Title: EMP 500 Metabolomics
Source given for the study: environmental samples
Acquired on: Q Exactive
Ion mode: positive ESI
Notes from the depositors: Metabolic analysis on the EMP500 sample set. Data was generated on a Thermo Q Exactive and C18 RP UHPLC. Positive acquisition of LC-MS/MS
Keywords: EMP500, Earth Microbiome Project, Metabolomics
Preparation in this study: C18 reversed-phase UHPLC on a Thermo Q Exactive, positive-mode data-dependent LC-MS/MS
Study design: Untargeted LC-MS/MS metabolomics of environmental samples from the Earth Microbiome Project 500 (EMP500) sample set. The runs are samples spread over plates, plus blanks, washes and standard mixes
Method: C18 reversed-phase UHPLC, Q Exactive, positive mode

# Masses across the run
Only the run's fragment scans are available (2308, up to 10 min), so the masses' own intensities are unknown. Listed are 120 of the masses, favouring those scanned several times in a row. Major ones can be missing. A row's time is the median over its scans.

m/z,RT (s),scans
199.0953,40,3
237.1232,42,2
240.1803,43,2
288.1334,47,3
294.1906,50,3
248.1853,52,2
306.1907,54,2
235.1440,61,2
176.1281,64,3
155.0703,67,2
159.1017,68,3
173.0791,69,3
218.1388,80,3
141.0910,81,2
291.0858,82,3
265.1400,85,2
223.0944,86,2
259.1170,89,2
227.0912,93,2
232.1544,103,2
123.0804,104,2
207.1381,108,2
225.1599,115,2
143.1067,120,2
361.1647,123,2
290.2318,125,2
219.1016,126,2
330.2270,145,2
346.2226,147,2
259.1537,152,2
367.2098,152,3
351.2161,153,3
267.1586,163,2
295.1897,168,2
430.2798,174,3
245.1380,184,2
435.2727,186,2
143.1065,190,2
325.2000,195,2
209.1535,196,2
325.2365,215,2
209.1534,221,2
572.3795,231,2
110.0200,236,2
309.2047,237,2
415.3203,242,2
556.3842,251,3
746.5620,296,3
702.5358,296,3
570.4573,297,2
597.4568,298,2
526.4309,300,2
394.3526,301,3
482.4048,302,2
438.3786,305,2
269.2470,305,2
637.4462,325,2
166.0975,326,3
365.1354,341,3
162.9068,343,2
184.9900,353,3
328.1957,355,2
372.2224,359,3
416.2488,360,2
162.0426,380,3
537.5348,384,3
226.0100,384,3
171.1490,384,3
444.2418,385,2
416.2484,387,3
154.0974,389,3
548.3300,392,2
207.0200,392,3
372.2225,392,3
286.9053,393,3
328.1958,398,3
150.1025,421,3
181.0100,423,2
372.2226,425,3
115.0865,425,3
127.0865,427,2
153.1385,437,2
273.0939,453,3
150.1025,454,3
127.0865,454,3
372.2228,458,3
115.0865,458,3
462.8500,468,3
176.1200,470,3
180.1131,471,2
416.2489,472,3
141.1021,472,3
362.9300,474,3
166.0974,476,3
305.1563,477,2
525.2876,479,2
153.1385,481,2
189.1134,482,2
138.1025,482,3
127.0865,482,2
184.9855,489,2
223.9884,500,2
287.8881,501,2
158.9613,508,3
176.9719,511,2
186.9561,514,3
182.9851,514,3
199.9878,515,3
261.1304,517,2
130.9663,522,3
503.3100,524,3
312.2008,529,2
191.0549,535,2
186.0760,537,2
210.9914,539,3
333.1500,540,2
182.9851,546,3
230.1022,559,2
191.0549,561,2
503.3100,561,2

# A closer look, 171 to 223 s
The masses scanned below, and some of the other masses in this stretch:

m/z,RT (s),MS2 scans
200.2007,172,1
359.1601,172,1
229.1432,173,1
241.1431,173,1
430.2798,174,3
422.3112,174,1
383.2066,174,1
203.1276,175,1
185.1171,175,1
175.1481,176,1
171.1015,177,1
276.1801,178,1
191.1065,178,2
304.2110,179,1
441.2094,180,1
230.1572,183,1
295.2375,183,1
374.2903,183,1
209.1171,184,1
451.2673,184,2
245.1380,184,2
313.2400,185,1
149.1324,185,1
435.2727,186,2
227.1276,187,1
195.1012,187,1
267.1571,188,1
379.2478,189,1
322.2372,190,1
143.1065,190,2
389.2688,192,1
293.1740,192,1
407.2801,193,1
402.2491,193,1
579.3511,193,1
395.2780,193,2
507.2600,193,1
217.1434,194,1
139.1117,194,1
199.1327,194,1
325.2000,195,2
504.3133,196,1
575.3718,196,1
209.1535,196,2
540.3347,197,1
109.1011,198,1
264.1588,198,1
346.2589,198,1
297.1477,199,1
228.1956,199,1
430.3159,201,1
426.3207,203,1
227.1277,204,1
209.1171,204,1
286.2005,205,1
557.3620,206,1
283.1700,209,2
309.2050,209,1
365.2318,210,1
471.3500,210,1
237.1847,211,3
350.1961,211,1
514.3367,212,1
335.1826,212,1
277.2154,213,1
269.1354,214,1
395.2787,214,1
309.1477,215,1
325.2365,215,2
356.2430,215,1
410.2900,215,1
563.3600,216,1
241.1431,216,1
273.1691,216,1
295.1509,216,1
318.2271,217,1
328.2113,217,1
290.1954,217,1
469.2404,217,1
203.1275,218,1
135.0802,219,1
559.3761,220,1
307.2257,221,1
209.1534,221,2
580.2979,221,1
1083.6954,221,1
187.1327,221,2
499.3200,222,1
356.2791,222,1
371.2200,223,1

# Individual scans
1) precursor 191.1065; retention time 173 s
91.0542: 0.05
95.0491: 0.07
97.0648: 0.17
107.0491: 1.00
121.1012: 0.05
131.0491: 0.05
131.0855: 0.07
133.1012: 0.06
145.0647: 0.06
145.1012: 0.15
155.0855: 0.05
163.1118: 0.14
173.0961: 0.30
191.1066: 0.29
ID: Composition C12H15O2+; not identified further. Estimated probability 1.00.
Peak assignments: 191.1066 precursor; 173.0961 C12H13O+ (loss of H2O); 163.1118 C11H15O+ (loss of CO); 155.0855 C12H11+ (loss of 2 H2O); 145.1012 C11H13+ (loss of CH2O2); 145.0647 C10H9O+ (loss of C2H6O); 133.1012 C10H13+ (loss of C2H2O2); 131.0855 C10H11+ (loss of C2H4O2); 131.0491 C9H7O+ (loss of C3H8O); 121.1012 C9H13+ (loss of C3H2O2); 107.0491 C7H7O+ (loss of C5H8O); 97.0648 C6H9O+ (loss of C6H6O); 95.0491 C6H7O+ (loss of C6H8O); 91.0542 C7H7+

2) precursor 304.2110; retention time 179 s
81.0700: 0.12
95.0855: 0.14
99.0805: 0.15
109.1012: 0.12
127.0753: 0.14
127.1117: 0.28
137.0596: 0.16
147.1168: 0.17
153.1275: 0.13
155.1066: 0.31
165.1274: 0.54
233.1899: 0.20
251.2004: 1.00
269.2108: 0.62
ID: C15H30NO5+; most likely C15H26O5 as [M+NH4]+. No structure assigned. A better scan would help confirm this. Estimated probability 0.75.
Peak assignments: 165.1274 C11H17O+; 155.1066 C9H15O2+; 153.1275 C10H17O+; 147.1168 C11H15+; 137.0596 C8H9O2+; 127.1117 C8H15O+; 127.0753 C7H11O2+; 109.1012 C8H13+; 99.0805 C6H11O+; 95.0855 C7H11+; 81.0700 C6H9+

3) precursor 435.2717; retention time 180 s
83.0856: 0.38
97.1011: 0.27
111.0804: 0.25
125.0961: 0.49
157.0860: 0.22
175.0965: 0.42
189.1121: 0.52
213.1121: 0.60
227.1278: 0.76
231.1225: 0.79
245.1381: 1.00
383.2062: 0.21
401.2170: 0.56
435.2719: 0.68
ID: Composition C25H39O6+; not identified further. A better scan would help confirm this. Estimated probability 0.91.
Peak assignments: 435.2719 precursor; 245.1381 C12H21O5+; 231.1225 C11H19O5+; 227.1278 C12H19O4+; 213.1121 C11H17O4+; 189.1121 C9H17O4+; 175.0965 C8H15O4+; 157.0860 C8H13O3+; 125.0961 C8H13O+; 111.0804 C7H11O+; 97.1011 C7H13+; 83.0856 C6H11+

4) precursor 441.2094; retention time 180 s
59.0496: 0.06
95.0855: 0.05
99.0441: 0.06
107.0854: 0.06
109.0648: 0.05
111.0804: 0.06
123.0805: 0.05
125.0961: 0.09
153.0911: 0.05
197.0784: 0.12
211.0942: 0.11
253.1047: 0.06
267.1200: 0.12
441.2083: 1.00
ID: Best ion formula, uncertain: C20H34NaO9+.
Peak assignments: 441.2083 precursor; 267.1200 C12H20NaO5+; 253.1047 C11H18NaO5+; 211.0942 C9H16NaO4+; 197.0784 C8H14NaO4+; 153.0911 C9H13O2+; 125.0961 C8H13O+; 123.0805 C8H11O+; 111.0804 C7H11O+; 109.0648 C7H9O+; 107.0854 C8H11+; 99.0441 C5H7O2+; 95.0855 C7H11+; 59.0496 C3H7O+

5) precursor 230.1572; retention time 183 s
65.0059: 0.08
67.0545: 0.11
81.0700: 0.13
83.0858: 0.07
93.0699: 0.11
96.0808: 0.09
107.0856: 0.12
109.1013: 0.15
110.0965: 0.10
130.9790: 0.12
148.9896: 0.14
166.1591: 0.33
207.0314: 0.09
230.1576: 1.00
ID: C12H24NOS+; most likely C12H23NOS as [M+H]+. No structure assigned. Estimated probability 0.87.
Peak assignments: 230.1576 precursor; 166.1591 C11H20N+ (loss of CH4OS); 110.0965 C7H12N+; 109.1013 C8H13+; 107.0856 C8H11+; 96.0808 C6H10N+; 93.0699 C7H9+; 83.0858 C6H11+; 81.0700 C6H9+; 67.0545 C5H7+; 65.0059 CH5OS+

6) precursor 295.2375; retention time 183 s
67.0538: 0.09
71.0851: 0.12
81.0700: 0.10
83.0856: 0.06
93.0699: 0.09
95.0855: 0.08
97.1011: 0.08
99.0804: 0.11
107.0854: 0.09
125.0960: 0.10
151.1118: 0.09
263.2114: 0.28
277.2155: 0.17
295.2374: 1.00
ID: Precursor loses CH4O to 263.2114. Small ions: 151.1118 C10H15O+, 125.0960 C8H13O+, 107.0854 C8H11+, 99.0804 C6H11O+, 97.1011 C7H13+, 95.0855 C7H11+, 93.0699 C7H9+, 83.0856 C6H11+, 81.0700 C6H9+, 71.0851 C5H11+, 67.0538 C5H7+.

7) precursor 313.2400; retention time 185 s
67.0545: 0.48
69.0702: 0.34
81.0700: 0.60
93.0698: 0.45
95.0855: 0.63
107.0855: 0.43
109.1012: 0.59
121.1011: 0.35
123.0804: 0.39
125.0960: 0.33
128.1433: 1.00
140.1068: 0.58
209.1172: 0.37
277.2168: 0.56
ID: Small ions: 128.1433 C8H18N+, 121.1011 C9H13+, 109.1012 C8H13+, 107.0855 C8H11+, 95.0855 C7H11+, 93.0698 C7H9+, 81.0700 C6H9+, 69.0702 C5H9+, 67.0545 C5H7+.

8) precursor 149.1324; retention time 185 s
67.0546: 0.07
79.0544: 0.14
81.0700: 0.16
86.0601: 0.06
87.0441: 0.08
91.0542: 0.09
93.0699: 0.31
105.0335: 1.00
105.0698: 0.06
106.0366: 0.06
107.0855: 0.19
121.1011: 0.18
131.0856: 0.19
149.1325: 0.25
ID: Composition C11H17+; not identified further. A better scan would help confirm this.

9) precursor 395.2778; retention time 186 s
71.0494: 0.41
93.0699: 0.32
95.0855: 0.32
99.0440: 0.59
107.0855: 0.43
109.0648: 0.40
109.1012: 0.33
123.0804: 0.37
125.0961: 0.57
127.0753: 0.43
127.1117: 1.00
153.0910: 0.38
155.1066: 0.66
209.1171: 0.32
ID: C23H39O5+; most likely C23H38O5 as [M+H]+. No structure assigned. Estimated probability 0.88.
Peak assignments: 209.1171 C12H17O3+; 155.1066 C9H15O2+; 153.0910 C9H13O2+; 127.1117 C8H15O+; 127.0753 C7H11O2+; 125.0961 C8H13O+; 123.0804 C8H11O+; 109.1012 C8H13+; 109.0648 C7H9O+; 107.0855 C8H11+; 99.0440 C5H7O2+; 95.0855 C7H11+; 93.0699 C7H9+; 71.0494 C4H7O+

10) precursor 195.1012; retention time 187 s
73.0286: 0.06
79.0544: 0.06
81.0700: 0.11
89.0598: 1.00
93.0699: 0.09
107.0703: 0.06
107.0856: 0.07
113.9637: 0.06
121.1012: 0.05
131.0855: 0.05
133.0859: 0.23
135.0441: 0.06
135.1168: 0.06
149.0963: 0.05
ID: Composition C11H15O3+; not identified further. A better scan would help confirm this. Estimated probability 0.98.
Peak assignments: 149.0963 C10H13O+ (loss of CH2O2); 135.0441 C8H7O2+ (loss of C3H8O); 131.0855 C10H11+ (loss of CH2O2 + H2O); 121.1012 C9H13+ (loss of C2H2O3); 107.0856 C8H11+ (loss of C3H4O3); 107.0703 C4H11O3+ (loss of C7H4); 93.0699 C7H9+; 81.0700 C6H9+; 79.0544 C6H7+; 73.0286 C3H5O2+

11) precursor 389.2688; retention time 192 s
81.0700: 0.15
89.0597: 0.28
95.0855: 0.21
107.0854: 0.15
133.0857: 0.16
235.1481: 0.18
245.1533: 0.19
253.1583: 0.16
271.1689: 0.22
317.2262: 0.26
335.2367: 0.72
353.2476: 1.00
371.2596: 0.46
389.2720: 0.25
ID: C24H37O4+; most likely C24H40O6 as [M+H-2H2O]+. No structure assigned. Estimated probability 0.82. Likely class: Steroids and steroid derivatives.
Chance of each structure: 3beta,7alpha,12alpha-Trihydroxychol-5-en-24-oic Acid, CC(CCC(=O)O)C1CCC2C3C(O)C=C4CC(O)CCC4(C)C3CC(O)C12C as [M+H-H2O]+: 0.11; CC(CCC(=O)O)C1CCC2C3C(O)C(O)C4CC(O)CCC4(C)C3CC(O)C12C as [M+H-2H2O]+: 0.05; CC(CCC(=O)O)C1CCC2C3C(=O)C(O)C4CC(O)CCC4(C)C3CCC12C as [M+H-H2O]+: 0.04; none of these: 0.80
Peak assignments: 389.2720 precursor; 371.2596 C24H35O3+ (loss of H2O); 353.2476 C24H33O2+ (loss of 2 H2O); 335.2367 C24H31O+ (loss of 3 H2O); 317.2262 C24H29+; 271.1689 C18H23O2+; 245.1533 C16H21O2+; 107.0854 C8H11+; 95.0855 C7H11+; 81.0700 C6H9+

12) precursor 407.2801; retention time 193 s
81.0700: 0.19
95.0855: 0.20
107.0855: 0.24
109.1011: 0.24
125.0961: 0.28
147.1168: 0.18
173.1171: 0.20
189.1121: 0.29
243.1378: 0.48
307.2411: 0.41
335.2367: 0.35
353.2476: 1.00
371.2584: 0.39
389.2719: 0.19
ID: Comes out with scan 11, and the two masses fit one molecule, C24H40O6, as [M+H-2H2O]+ there and [M+H-H2O]+ here. From this scan alone: C24H38O5, [M+H]+: 3-alpha-7-beta-12-keto or an isomer (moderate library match). CC(CCC(=O)O)C1CCC2C3C(O)CC4CC(O)CCC4(C)C3CC(=O)C12C.
Peak assignments: 371.2584 C24H35O3+ (loss of 2 H2O); 353.2476 C24H33O2+ (loss of 3 H2O); 335.2367 C24H31O+; 307.2411 C23H31+; 147.1168 C11H15+; 109.1011 C8H13+; 107.0855 C8H11+; 95.0855 C7H11+; 81.0700 C6H9+

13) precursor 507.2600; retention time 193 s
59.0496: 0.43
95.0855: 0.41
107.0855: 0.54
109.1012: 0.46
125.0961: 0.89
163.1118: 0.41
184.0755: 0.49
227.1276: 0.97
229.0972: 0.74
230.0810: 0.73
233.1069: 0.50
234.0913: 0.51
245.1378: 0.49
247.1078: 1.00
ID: Small ions: 163.1118 C11H15O+, 125.0961 C8H13O+, 109.1012 C8H13+, 107.0855 C8H11+, 95.0855 C7H11+, 59.0496 C3H7O+. Candidate ion formulas, none certain: C28H35N4O5+ 0.09.

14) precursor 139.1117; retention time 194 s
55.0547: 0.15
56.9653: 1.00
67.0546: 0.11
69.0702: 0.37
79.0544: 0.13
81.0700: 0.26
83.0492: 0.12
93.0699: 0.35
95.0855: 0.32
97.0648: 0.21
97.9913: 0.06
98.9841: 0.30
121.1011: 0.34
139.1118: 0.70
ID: Composition C9H15O+; not identified further. Estimated probability 1.00.
Peak assignments: 139.1118 precursor; 121.1011 C9H13+ (loss of H2O); 97.0648 C6H9O+ (loss of C3H6); 95.0855 C7H11+ (loss of C2H4O); 93.0699 C7H9+ (loss of C2H6O); 83.0492 C5H7O+ (loss of C4H8); 81.0700 C6H9+ (loss of C3H6O); 79.0544 C6H7+ (loss of C3H8O); 69.0702 C5H9+ (loss of C4H6O); 67.0546 C5H7+ (loss of C4H8O); 55.0547 C4H7+ (loss of C5H8O)

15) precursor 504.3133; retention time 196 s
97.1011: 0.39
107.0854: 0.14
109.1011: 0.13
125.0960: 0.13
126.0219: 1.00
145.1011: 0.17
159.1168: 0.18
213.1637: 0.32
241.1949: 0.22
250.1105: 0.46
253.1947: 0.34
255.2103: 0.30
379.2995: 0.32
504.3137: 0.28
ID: Candidate ion formulas, none certain: C29H46NO4S+ 0.64. If C29H46NO4S+: fragments: 379.2995 C27H39O+, 255.2103 C19H27+, 253.1947 C19H25+, 250.1105 C10H20NO4S+, 241.1949 C18H25+, 213.1637 C16H21+, 159.1168 C12H15+, 145.1011 C11H13+, 126.0219 C2H8NO3S+, 125.0960 C8H13O+, 109.1011 C8H13+, 107.0854 C8H11+, 97.1011 C7H13+. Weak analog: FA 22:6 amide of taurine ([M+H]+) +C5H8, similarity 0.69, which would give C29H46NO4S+.

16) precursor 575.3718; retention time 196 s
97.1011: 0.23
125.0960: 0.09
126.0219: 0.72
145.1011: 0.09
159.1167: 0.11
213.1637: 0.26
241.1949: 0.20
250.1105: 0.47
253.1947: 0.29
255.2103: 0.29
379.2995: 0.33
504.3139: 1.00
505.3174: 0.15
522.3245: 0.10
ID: [M+NH4]+ of C29H51NO7S; a weak lead is CC(CCCC(C)C1CCC2C3C(O)CC4CC(O)CCC4(C)C3CC(O)C12C)C(=O)NCCS(=O)(=O)O or something close to it. Estimated probability 0.52. Likely class: Steroids and steroid derivatives.
Chance of each structure for C29H51NO7S [M+NH4]+: CC(CCCC(C)C1CCC2C3C(O)CC4CC(O)CCC4(C)C3CC(O)C12C)C(=O)NCCS(=O)(=O)O: 0.25; none of these: 0.75
Peak assignments: 522.3245 C29H48NO5S+ (loss of 2 H2O + NH3); 504.3139 C29H46NO4S+; 255.2103 C19H27+; 253.1947 C19H25+; 250.1105 C10H20NO4S+; 241.1949 C18H25+; 213.1637 C16H21+; 159.1167 C12H15+; 145.1011 C11H13+; 126.0219 C2H8NO3S+; 125.0960 C8H13O+; 97.1011 C7H13+

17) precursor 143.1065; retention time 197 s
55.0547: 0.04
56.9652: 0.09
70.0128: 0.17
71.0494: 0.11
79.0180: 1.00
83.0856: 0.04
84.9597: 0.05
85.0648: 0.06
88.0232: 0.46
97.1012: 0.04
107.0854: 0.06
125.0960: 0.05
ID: C8H15O2+; most likely C8H14O2 as [M+H]+. No structure assigned. Much of the strong signal is not assigned to this ion.

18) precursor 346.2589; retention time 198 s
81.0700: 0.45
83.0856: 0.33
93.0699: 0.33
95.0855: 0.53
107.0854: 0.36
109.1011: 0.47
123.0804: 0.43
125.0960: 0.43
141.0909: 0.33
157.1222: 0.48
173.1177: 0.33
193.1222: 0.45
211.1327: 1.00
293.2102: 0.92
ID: Composition C18H36NO5+; not identified further. Estimated probability 1.00.
Peak assignments: 293.2102 C18H29O3+ (loss of 2 H2O + NH3); 173.1177 C9H17O3+; 157.1222 C9H17O2+; 141.0909 C8H13O2+; 125.0960 C8H13O+; 123.0804 C8H11O+; 109.1011 C8H13+; 107.0854 C8H11+; 95.0855 C7H11+; 93.0699 C7H9+; 83.0856 C6H11+; 81.0700 C6H9+

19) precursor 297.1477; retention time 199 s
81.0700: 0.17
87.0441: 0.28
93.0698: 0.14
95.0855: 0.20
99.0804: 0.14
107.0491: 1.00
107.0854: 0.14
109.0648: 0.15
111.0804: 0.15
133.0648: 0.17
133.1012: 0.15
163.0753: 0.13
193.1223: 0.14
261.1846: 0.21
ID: Best ion formula, uncertain: C19H21O3+. Estimated probability 0.66.
Peak assignments: 193.1223 C12H17O2+; 163.0753 C10H11O2+; 133.1012 C10H13+; 133.0648 C9H9O+; 111.0804 C7H11O+; 109.0648 C7H9O+; 107.0854 C8H11+; 107.0491 C7H7O+; 99.0804 C6H11O+; 95.0855 C7H11+; 93.0698 C7H9+; 87.0441 C4H7O2+; 81.0700 C6H9+

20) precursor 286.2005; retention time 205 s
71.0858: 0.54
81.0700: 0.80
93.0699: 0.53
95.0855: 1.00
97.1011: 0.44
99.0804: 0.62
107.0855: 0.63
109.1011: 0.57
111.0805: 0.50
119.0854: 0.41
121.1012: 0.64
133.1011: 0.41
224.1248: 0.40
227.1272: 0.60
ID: Best ion formula, uncertain: C15H28NO4+. A better scan would help confirm this. Estimated probability 0.77.
Peak assignments: 227.1272 C12H19O4+ (loss of C3H9N); 133.1011 C10H13+; 121.1012 C9H13+; 119.0854 C9H11+; 111.0805 C7H11O+; 109.1011 C8H13+; 107.0855 C8H11+; 99.0804 C6H11O+; 97.1011 C7H13+; 95.0855 C7H11+; 93.0699 C7H9+; 81.0700 C6H9+; 71.0858 C5H11+

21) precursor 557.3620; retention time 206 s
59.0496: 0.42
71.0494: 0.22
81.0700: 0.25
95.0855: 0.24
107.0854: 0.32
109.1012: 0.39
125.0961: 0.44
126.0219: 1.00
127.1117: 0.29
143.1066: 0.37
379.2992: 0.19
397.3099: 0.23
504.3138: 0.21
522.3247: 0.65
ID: C29H53N2O6S+; most likely C29H49NO6S as [M+NH4]+. No structure assigned. Estimated probability 0.88. Likely class: Steroids and steroid derivatives.
Peak assignments: 522.3247 C29H48NO5S+ (loss of H2O + NH3); 504.3138 C29H46NO4S+ (loss of 2 H2O + NH3); 397.3099 C27H41O2+; 143.1066 C8H15O2+; 127.1117 C8H15O+; 126.0219 C2H8NO3S+; 125.0961 C8H13O+; 109.1012 C8H13+; 107.0854 C8H11+; 95.0855 C7H11+; 81.0700 C6H9+; 71.0494 C4H7O+; 59.0496 C3H7O+

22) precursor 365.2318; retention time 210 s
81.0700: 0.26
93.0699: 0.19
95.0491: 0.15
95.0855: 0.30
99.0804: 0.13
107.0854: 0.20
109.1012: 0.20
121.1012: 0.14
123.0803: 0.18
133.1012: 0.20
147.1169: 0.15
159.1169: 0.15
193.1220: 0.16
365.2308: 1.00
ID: Best ion formula, uncertain: C21H33O5+. A better scan would help confirm this. Estimated probability 0.80.
Peak assignments: 365.2308 precursor; 193.1220 C12H17O2+; 159.1169 C12H15+; 147.1169 C11H15+; 133.1012 C10H13+; 123.0803 C8H11O+; 121.1012 C9H13+; 109.1012 C8H13+; 107.0854 C8H11+; 99.0804 C6H11O+; 95.0855 C7H11+; 95.0491 C6H7O+; 93.0699 C7H9+; 81.0700 C6H9+

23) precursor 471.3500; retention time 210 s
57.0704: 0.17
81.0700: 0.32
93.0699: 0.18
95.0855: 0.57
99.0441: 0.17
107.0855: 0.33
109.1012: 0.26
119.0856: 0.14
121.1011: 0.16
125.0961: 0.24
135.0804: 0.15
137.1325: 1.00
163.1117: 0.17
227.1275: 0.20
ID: Candidate ion formulas, none certain: C27H51O4S+ 0.69. If right, neutral C27H50O4S, [M+H]+. If C27H51O4S+: assigned ions: 227.1275 C12H19O4+, 163.1117 C11H15O+, 137.1325 C10H17+, 135.0804 C9H11O+, 125.0961 C8H13O+, 121.1011 C9H13+, 119.0856 C9H11+, 109.1012 C8H13+, 107.0855 C8H11+, 99.0441 C5H7O2+, 95.0855 C7H11+, 93.0699 C7H9+, 81.0700 C6H9+, 57.0704 C4H9+.

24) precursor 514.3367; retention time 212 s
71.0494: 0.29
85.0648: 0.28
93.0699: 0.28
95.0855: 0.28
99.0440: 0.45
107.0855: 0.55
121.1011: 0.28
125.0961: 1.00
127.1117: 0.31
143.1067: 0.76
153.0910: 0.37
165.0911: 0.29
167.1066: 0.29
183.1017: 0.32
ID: C27H48NO8+; most likely C27H44O8 as [M+NH4]+. No structure assigned. Estimated probability 0.80.
Peak assignments: 183.1017 C10H15O3+; 167.1066 C10H15O2+; 165.0911 C10H13O2+; 153.0910 C9H13O2+; 143.1067 C8H15O2+; 127.1117 C8H15O+; 125.0961 C8H13O+; 121.1011 C9H13+; 107.0855 C8H11+; 99.0440 C5H7O2+; 95.0855 C7H11+; 93.0699 C7H9+; 85.0648 C5H9O+; 71.0494 C4H7O+

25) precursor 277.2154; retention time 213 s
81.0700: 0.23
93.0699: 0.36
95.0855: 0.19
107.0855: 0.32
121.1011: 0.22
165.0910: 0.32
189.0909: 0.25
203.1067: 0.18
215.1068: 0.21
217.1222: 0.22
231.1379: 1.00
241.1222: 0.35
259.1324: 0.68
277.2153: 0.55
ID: Composition C18H29O2+; not identified further. Estimated probability 0.97.
Peak assignments: 277.2153 precursor; 165.0910 C10H13O2+; 121.1011 C9H13+; 107.0855 C8H11+; 95.0855 C7H11+; 93.0699 C7H9+; 81.0700 C6H9+

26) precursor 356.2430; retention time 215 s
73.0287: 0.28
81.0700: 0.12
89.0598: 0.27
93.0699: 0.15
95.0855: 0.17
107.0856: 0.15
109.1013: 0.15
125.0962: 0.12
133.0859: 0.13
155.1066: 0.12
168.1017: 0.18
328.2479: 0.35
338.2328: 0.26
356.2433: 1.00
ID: Composition C19H34NO5+; not identified further. Estimated probability 0.99.
Peak assignments: 356.2433 precursor; 338.2328 C19H32NO4+ (loss of H2O); 328.2479 C18H34NO4+ (loss of CO); 168.1017 C9H14NO2+; 155.1066 C9H15O2+; 125.0962 C8H13O+; 109.1013 C8H13+; 107.0856 C8H11+; 95.0855 C7H11+; 93.0699 C7H9+; 81.0700 C6H9+; 73.0287 C3H5O2+

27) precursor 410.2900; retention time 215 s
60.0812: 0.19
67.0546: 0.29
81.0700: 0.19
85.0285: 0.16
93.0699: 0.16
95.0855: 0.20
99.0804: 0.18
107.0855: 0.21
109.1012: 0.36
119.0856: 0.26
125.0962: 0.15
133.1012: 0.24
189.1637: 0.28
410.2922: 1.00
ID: CAR 16:3;O, C23H39NO5, [M+H]+; acylcarnitine by its class-specific fragments.
Peak assignments: 410.2922 precursor; 189.1637 C14H21+; 133.1012 C10H13+; 125.0962 C8H13O+; 119.0856 C9H11+; 109.1012 C8H13+; 107.0855 C8H11+; 99.0804 C6H11O+; 95.0855 C7H11+; 93.0699 C7H9+; 85.0285 C4H5O2+; 81.0700 C6H9+; 67.0546 C5H7+; 60.0812 C3H10N+

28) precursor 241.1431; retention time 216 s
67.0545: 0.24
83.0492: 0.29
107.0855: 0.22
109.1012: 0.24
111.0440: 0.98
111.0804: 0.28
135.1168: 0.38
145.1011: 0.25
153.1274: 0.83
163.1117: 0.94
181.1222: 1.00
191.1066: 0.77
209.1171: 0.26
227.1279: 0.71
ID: C13H21O4+; most likely C13H20O4 as [M+H]+. No structure assigned. Estimated probability 0.71.
Chance of each structure for C13H20O4 [M+H]+: methyl 7-(3-hydroxy-5-oxocyclopenten-1-yl)heptanoate, COC(=O)CCCCCCC1=CC(O)CC1=O: 0.09; methyl 7-(2,5-dioxocyclopentyl)heptanoate, COC(=O)CCCCCCC1C(=O)CCC1=O: 0.09; methyl 7-(2-methyl-5-oxo-2H-furan-4-yl)heptanoate, COC(=O)CCCCCCC1=CC(C)OC1=O: 0.04; methyl 7-(4-hydroxy-5-oxocyclopenten-1-yl)heptanoate, COC(=O)CCCCCCC1=CCC(O)C1=O: 0.04; none of these: 0.74
Peak assignments: 227.1279 C12H19O4+ (loss of CH2); 209.1171 C12H17O3+ (loss of CH4O); 191.1066 C12H15O2+; 181.1222 C11H17O2+ (loss of C2H4O2); 163.1117 C11H15O+ (loss of C2H6O3); 153.1274 C10H17O+ (loss of C3H4O3); 145.1011 C11H13+; 135.1168 C10H15+; 111.0804 C7H11O+; 111.0440 C6H7O2+; 109.1012 C8H13+; 107.0855 C8H11+; 83.0492 C5H7O+; 67.0545 C5H7+

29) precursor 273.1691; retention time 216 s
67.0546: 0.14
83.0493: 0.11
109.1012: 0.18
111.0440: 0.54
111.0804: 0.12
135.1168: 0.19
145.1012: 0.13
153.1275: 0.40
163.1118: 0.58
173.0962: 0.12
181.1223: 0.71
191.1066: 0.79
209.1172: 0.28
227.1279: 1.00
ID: C14H25O5+; most likely C14H24O5 as [M+H]+. No structure assigned. Estimated probability 1.00.
Peak assignments: 227.1279 C12H19O4+ (loss of C2H6O); 209.1172 C12H17O3+; 191.1066 C12H15O2+; 181.1223 C11H17O2+ (loss of C3H8O3); 173.0962 C12H13O+; 163.1118 C11H15O+; 153.1275 C10H17O+; 145.1012 C11H13+; 135.1168 C10H15+; 111.0804 C7H11O+; 111.0440 C6H7O2+; 109.1012 C8H13+; 83.0493 C5H7O+; 67.0546 C5H7+

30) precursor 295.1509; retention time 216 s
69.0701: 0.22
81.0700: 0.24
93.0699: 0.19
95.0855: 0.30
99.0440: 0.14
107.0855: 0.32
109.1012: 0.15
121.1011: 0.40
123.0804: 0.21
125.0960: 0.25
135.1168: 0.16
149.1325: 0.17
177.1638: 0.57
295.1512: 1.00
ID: Elutes with scan 29, and the two masses fit one molecule, C14H24O5, as [M+H]+ there and [M+Na]+ here. That would make the ion C14H24NaO5+.
Peak assignments: 295.1512 precursor; 177.1638 C13H21+; 149.1325 C11H17+; 135.1168 C10H15+; 125.0960 C8H13O+; 123.0804 C8H11O+; 121.1011 C9H13+; 109.1012 C8H13+; 107.0855 C8H11+; 99.0440 C5H7O2+; 95.0855 C7H11+; 93.0699 C7H9+; 81.0700 C6H9+; 69.0701 C5H9+

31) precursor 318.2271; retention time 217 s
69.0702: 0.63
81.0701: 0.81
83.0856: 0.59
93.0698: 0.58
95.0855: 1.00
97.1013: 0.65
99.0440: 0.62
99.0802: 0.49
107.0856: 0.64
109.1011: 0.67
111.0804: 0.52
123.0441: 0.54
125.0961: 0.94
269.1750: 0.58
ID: C16H32NO5+; most likely C16H28O5 as [M+NH4]+. No structure assigned. This ion alone may not settle the call. Estimated probability 0.84.
Peak assignments: 269.1750 C15H25O4+; 125.0961 C8H13O+; 123.0441 C7H7O2+; 111.0804 C7H11O+; 109.1011 C8H13+; 107.0856 C8H11+; 99.0802 C6H11O+; 99.0440 C5H7O2+; 97.1013 C7H13+; 95.0855 C7H11+; 93.0698 C7H9+; 83.0856 C6H11+; 81.0701 C6H9+; 69.0702 C5H9+

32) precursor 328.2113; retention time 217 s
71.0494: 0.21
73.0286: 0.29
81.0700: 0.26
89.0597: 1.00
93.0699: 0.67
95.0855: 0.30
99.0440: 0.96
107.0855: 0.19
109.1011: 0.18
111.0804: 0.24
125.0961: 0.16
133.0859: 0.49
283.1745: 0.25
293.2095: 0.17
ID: C17H30NO5+; most likely C17H26O5 as [M+NH4]+. No structure assigned. Estimated probability 0.81.
Peak assignments: 125.0961 C8H13O+; 111.0804 C7H11O+; 109.1011 C8H13+; 107.0855 C8H11+; 99.0440 C5H7O2+; 95.0855 C7H11+; 93.0699 C7H9+; 81.0700 C6H9+; 73.0286 C3H5O2+; 71.0494 C4H7O+

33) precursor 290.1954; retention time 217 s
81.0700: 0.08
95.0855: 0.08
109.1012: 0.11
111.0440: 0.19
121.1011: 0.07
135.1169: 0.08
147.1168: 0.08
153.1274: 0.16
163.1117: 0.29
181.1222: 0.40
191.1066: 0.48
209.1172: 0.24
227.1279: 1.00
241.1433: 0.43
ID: Comes out with scan 29, and the two masses fit one molecule, C14H24O5, as [M+H]+ there and [M+NH4]+ here. That would make the ion C14H28NO5+.
Peak assignments: 227.1279 C12H19O4+; 209.1172 C12H17O3+; 191.1066 C12H15O2+; 181.1222 C11H17O2+; 163.1117 C11H15O+; 153.1274 C10H17O+; 147.1168 C11H15+; 135.1169 C10H15+; 121.1011 C9H13+; 111.0440 C6H7O2+; 109.1012 C8H13+; 95.0855 C7H11+

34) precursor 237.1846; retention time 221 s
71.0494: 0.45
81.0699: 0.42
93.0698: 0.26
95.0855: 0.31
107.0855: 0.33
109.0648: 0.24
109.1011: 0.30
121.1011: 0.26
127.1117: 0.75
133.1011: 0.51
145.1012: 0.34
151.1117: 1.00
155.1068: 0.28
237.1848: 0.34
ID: Composition C15H25O2+; not identified further. Estimated probability 1.00.
Peak assignments: 237.1848 precursor; 155.1068 C9H15O2+ (loss of C6H10); 151.1117 C10H15O+ (loss of C5H10O); 133.1011 C10H13+; 127.1117 C8H15O+; 121.1011 C9H13+; 109.1011 C8H13+; 109.0648 C7H9O+; 107.0855 C8H11+; 95.0855 C7H11+; 93.0698 C7H9+; 81.0699 C6H9+; 71.0494 C4H7O+

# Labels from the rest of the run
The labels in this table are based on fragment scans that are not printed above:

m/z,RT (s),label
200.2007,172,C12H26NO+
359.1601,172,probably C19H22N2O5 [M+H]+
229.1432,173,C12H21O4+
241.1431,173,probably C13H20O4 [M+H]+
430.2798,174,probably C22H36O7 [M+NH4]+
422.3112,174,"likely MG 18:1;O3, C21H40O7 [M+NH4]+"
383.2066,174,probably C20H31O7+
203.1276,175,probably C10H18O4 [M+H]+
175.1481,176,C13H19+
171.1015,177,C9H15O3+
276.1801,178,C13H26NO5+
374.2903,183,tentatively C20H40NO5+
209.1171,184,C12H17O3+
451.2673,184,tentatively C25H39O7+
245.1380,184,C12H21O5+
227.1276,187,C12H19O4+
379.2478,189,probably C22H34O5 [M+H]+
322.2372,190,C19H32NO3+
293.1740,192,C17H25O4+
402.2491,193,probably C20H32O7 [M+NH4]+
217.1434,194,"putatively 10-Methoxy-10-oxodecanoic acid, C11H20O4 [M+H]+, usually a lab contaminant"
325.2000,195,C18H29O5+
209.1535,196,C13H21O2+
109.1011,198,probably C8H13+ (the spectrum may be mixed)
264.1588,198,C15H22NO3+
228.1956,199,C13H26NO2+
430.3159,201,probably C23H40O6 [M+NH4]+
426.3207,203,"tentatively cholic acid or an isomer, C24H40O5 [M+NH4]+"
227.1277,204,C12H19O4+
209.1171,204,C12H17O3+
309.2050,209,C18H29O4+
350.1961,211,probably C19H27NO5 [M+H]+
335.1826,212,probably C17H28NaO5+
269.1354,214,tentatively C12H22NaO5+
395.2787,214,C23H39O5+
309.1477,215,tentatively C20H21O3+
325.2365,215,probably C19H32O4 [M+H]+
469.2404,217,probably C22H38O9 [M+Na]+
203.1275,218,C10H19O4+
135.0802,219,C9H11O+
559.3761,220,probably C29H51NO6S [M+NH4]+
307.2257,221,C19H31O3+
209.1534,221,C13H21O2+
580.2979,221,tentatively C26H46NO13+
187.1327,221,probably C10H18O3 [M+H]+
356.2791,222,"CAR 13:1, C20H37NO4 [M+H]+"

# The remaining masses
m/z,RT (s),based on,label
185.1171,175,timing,probably [M+H-H2O]+ of the molecule that gives 203.1276 (C10H18O4)
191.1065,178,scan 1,C12H15O2+
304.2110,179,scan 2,probably C15H26O5 [M+NH4]+
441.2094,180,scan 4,tentatively C20H34NaO9+
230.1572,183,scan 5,probably C12H23NOS [M+H]+
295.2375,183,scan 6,unlabelled
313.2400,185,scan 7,unlabelled
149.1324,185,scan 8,probably C11H17+
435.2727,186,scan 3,probably C25H39O6+
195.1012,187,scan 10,probably C11H15O3+
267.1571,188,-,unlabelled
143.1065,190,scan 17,probably C8H14O2 [M+H]+ (the spectrum may be mixed)
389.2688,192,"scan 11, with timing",probably [M+H-H2O]+ of the molecule that gives 407.2801 (tentatively 3-alpha-7-beta-12-keto or an isomer)
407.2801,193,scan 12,"tentatively 3-alpha-7-beta-12-keto or an isomer, C24H38O5 [M+H]+"
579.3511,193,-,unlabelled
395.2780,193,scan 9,probably C23H38O5 [M+H]+
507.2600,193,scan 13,unlabelled
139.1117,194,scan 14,C9H15O+
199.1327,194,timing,"probably [M+H-H2O]+ of the molecule that gives 217.1434 (putatively 10-Methoxy-10-oxodecanoic acid), usually a lab contaminant"
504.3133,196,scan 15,unlabelled
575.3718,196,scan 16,"tentatively CC(CCCC(C)C1CCC2C3C(O)CC4CC(O)CCC4(C)C3CC(O)C12C)C(=O)NCCS(=O)(=O)O or an isomer, C29H51NO7S [M+NH4]+"
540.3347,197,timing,probably [M+H-H2O]+ of the molecule that gives 575.3718 (C29H51NO7S)
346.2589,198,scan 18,C18H36NO5+
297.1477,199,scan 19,tentatively C19H21O3+
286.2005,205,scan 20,tentatively C15H28NO4+
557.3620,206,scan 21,probably C29H49NO6S [M+NH4]+
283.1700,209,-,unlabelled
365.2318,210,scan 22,tentatively C21H33O5+
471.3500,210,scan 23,unlabelled
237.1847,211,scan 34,C15H25O2+
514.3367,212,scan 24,probably C27H44O8 [M+NH4]+
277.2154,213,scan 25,C18H29O2+
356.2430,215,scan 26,C19H34NO5+
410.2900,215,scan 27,"CAR 16:3;O, C23H39NO5 [M+H]+"
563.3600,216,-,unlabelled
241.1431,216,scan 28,probably C13H20O4 [M+H]+
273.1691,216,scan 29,probably C14H24O5 [M+H]+
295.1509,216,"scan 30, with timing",probably [M+Na]+ of the molecule that gives 273.1691 (C14H24O5)
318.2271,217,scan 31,probably C16H28O5 [M+NH4]+
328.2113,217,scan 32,probably C17H26O5 [M+NH4]+
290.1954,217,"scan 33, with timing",probably [M+NH4]+ of the molecule that gives 273.1691 (C14H24O5)
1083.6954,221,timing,probably [2M+H]+ of the molecule that gives 559.3761 (C29H51NO6S)
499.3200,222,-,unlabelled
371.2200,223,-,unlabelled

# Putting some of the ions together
- At 175 s, 2 masses probably come from one molecule, C10H18O4: 203.1276 [M+H]+ and 185.1171 [M+H-H2O]+.
- At 193 s, 2 masses probably come from one molecule, tentatively 3-alpha-7-beta-12-keto or an isomer (C24H38O5): 407.2801 [M+H]+ and 389.2688 [M+H-H2O]+.
- At 194 s, 2 masses probably come from one molecule, putatively 10-Methoxy-10-oxodecanoic acid (C11H20O4), usually a lab contaminant: 217.1434 [M+H]+ and 199.1327 [M+H-H2O]+.
- At 196 s, 2 masses probably come from one molecule, tentatively CC(CCCC(C)C1CCC2C3C(O)CC4CC(O)CCC4(C)C3CC(O)C12C)C(=O)NCCS(=O)(=O)O or an isomer (C29H51NO7S): 575.3718 [M+NH4]+ and 540.3347 [M+H-H2O]+.
- At 216 s, 3 masses probably come from one molecule, C14H24O5: 273.1691 [M+H]+, 295.1509 [M+Na]+ and 290.1954 [M+NH4]+.
- At 220 s, 2 masses probably come from one molecule, C29H51NO6S: 559.3761 [M+NH4]+ and 1083.6954 [2M+H]+.